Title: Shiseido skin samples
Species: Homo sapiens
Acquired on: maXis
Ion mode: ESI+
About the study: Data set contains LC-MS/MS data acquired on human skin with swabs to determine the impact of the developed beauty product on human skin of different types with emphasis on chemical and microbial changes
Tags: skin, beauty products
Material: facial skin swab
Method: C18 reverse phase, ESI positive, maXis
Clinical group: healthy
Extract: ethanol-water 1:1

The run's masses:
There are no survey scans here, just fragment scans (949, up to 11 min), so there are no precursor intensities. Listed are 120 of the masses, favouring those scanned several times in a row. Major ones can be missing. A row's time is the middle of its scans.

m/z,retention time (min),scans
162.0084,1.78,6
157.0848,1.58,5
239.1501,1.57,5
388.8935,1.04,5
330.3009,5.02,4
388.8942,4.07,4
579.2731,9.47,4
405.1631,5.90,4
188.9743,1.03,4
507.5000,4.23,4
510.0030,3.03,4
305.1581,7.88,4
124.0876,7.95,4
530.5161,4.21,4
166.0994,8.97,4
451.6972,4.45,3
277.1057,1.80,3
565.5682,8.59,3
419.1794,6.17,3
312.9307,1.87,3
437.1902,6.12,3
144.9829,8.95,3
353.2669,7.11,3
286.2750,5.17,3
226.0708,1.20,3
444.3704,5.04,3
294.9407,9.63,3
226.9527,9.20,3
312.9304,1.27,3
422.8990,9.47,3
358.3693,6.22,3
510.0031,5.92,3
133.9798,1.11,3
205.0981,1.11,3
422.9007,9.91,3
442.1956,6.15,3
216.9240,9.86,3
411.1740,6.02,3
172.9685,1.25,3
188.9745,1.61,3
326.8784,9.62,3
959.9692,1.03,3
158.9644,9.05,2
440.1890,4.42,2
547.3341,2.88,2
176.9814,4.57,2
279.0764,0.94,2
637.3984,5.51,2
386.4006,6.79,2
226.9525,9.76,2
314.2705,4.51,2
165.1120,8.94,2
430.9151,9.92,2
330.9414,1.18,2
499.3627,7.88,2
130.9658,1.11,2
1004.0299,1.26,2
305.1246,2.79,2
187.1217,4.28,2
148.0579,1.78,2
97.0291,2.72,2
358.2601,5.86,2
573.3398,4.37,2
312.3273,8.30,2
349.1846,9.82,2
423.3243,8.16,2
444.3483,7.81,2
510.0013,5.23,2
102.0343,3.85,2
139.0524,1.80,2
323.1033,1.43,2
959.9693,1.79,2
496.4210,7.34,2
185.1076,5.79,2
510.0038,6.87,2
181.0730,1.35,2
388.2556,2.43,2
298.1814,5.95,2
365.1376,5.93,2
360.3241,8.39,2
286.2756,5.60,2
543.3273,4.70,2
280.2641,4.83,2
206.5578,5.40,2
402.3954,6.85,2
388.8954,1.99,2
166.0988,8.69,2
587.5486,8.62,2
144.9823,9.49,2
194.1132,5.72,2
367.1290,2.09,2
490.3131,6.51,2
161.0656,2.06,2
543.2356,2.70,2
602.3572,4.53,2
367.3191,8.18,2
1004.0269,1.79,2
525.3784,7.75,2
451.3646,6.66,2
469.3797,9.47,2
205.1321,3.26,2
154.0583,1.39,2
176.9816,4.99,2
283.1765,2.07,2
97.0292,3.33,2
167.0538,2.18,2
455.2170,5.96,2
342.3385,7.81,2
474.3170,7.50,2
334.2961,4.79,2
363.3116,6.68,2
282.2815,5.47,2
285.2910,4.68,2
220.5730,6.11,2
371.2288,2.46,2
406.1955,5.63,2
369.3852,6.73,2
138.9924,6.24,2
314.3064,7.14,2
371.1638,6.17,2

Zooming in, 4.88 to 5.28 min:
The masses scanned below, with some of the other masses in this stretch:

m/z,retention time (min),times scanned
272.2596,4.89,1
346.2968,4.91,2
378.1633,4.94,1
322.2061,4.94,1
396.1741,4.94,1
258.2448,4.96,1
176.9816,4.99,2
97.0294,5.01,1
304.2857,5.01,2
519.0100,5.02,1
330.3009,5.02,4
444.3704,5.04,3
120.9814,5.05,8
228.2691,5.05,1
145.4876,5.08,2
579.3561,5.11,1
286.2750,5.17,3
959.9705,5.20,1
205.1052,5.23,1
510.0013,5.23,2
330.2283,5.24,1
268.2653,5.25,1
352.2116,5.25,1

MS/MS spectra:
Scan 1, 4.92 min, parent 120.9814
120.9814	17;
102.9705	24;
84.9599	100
Reads as inorganic or metal-containing ion. This scan alone may not settle the call.

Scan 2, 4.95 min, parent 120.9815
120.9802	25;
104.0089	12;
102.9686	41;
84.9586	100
Reads as inorganic or metal-containing ion. This scan alone may not settle the call.

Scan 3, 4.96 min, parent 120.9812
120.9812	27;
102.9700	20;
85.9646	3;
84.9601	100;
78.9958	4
Reads as inorganic or metal-containing ion. This scan alone may not settle the call.

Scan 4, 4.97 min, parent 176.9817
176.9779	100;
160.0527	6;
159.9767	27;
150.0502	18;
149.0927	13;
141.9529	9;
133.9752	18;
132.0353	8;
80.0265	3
Reads as inorganic or metal-containing ion. This scan alone may not settle the call.

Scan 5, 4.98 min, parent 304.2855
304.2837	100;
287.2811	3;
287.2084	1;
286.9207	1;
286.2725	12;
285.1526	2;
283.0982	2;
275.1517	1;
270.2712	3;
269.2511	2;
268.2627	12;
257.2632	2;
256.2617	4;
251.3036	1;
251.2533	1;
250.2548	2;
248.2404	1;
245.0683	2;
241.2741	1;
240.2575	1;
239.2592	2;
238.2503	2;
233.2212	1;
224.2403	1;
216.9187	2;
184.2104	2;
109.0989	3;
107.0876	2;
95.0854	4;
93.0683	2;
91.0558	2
Tentative composition C17H38NO3+.
Annotated peaks:
  m/z 91.0558 C7H7+
  m/z 93.0683 C7H9+
  m/z 95.0854 C7H11+
  m/z 250.2548 C17H32N+ (3 H2O lost)
  m/z 256.2617 C16H34NO+ (CH4O2 lost)
  m/z 268.2627 C17H34NO+ (2 H2O lost)
  m/z 286.2725 C17H36NO2+ (H2O lost)
  m/z 304.2837 precursor

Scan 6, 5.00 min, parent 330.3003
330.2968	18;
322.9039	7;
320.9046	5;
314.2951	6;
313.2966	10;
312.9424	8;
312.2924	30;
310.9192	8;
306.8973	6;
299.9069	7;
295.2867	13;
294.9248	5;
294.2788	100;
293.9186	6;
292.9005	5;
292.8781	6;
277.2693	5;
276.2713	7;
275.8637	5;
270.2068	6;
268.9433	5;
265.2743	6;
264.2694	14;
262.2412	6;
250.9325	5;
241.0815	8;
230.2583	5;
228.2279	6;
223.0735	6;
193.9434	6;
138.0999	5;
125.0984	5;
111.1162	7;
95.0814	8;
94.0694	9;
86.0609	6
The ion is C19H40NO3+.
Annotated peaks:
  m/z 86.0609 C4H8NO+
  m/z 111.1162 C8H15+
  m/z 264.2694 C18H34N+
  m/z 276.2713 C19H34N+ (3 H2O lost)
  m/z 294.2788 C19H36NO+ (2 H2O lost)
  m/z 312.2924 C19H38NO2+ (H2O lost)
  m/z 330.2968 precursor

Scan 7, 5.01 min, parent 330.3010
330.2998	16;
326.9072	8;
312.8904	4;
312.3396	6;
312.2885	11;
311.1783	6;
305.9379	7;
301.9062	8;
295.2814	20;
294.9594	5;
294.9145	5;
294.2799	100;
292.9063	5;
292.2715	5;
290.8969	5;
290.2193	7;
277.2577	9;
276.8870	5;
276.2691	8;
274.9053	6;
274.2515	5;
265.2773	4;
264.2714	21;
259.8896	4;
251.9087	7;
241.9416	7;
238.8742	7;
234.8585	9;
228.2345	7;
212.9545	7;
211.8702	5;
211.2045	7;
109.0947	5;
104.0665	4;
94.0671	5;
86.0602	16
Tentative composition C19H40NO3+.
Annotated peaks:
  m/z 86.0602 C4H8NO+
  m/z 94.0671 C6H8N+
  m/z 211.2045 C14H27O+
  m/z 228.2345 C14H30NO+
  m/z 264.2714 C18H34N+
  m/z 276.2691 C19H34N+ (3 H2O lost)
  m/z 294.2799 C19H36NO+ (2 H2O lost)
  m/z 312.2885 C19H38NO2+ (H2O lost)
  m/z 330.2998 precursor

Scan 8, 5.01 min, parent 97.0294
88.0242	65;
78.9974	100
Tentative composition C5H5O2+. This scan alone may not settle the call.

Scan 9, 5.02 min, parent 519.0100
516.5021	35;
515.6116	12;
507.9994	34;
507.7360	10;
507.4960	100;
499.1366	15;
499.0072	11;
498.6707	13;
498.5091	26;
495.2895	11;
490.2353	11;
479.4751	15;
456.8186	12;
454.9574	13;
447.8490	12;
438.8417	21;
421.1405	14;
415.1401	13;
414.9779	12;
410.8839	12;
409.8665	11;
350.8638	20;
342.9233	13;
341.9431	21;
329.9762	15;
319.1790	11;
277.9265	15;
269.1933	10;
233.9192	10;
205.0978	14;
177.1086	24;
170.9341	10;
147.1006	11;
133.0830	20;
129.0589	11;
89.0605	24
Losses from the precursor: HF to 499.0072.

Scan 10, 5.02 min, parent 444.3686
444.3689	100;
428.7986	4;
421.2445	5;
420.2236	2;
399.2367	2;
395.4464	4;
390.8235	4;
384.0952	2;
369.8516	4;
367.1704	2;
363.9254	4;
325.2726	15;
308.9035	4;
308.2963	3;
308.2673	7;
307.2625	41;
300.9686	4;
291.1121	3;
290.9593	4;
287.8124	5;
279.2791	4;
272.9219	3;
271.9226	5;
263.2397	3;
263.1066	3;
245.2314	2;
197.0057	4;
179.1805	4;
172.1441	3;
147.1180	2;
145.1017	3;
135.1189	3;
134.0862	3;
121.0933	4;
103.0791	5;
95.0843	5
Tentative composition C25H50NO5+.

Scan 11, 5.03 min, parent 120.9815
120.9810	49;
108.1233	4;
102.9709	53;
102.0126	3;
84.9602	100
Reads as inorganic or metal-containing ion. This scan alone may not settle the call.

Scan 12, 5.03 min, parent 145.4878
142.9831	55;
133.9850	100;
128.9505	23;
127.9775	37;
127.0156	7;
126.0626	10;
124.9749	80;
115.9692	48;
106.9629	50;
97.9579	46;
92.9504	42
Reads as inorganic or metal-containing ion. This scan alone may not settle the call.

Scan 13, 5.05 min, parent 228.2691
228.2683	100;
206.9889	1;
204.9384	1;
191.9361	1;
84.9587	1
Tentative composition C15H34N+.

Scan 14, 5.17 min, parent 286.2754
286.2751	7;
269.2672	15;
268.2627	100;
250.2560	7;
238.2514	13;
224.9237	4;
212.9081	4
C17H36NO2+; most likely C17H35NO2 as [M+H]+. No structure assigned. This scan alone may not settle the call.
Annotated peaks:
  m/z 238.2514 C16H32N+ (CH4O2 lost)
  m/z 250.2560 C17H32N+ (2 H2O lost)
  m/z 268.2627 C17H34NO+ (H2O lost)
  m/z 286.2751 precursor

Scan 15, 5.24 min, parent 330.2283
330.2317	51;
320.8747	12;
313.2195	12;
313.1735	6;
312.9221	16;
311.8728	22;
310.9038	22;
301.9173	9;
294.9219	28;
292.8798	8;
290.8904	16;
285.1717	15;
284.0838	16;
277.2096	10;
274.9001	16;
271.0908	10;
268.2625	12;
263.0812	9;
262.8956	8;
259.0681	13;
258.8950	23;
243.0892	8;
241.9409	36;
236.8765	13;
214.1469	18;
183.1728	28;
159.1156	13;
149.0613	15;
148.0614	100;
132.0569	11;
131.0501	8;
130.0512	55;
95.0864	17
Tentative composition C17H32NO5+.

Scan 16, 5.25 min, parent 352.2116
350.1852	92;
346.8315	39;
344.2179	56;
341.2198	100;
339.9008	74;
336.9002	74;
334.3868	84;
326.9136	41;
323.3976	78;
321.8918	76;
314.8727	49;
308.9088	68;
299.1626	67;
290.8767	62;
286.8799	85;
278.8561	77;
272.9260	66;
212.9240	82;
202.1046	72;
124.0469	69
The ion is C17H31NNaO5+. This ion alone may not settle the call. Some main peaks are unassigned, so the spectrum may be mixed.

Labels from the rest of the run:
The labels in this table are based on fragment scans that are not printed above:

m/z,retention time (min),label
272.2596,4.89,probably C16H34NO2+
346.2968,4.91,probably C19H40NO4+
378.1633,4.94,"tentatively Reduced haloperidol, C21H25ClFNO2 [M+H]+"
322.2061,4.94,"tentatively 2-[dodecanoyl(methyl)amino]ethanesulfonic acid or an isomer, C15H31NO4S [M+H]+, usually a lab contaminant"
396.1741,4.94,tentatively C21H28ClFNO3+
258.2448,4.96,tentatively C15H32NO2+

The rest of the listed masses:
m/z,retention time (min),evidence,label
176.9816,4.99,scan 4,probably an inorganic or metal-containing ion
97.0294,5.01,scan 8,tentatively C5H5O2+
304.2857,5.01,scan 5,tentatively C17H38NO3+
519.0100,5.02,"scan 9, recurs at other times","unlabelled (perhaps background, or a peak's tail)"
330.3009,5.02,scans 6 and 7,C19H40NO3+
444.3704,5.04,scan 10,tentatively C25H50NO5+
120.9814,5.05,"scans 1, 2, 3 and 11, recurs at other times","probably an inorganic or metal-containing ion (perhaps background, or a peak's tail)"
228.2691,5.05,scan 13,tentatively C15H34N+
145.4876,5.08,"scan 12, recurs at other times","probably an inorganic or metal-containing ion (perhaps background, or a peak's tail)"
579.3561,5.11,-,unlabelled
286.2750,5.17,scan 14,probably C17H35NO2 [M+H]+
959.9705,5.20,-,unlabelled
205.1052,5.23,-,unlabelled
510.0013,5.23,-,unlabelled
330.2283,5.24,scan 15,tentatively C17H32NO5+
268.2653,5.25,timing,probably [M+H-H2O]+ of the molecule that gives 286.2750 (C17H35NO2)
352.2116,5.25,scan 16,probably C17H31NNaO5+ (the spectrum may be mixed)

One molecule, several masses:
- At 5.17 min, 2 masses probably come from one molecule, C17H35NO2: 286.2750 [M+H]+ and 268.2653 [M+H-H2O]+.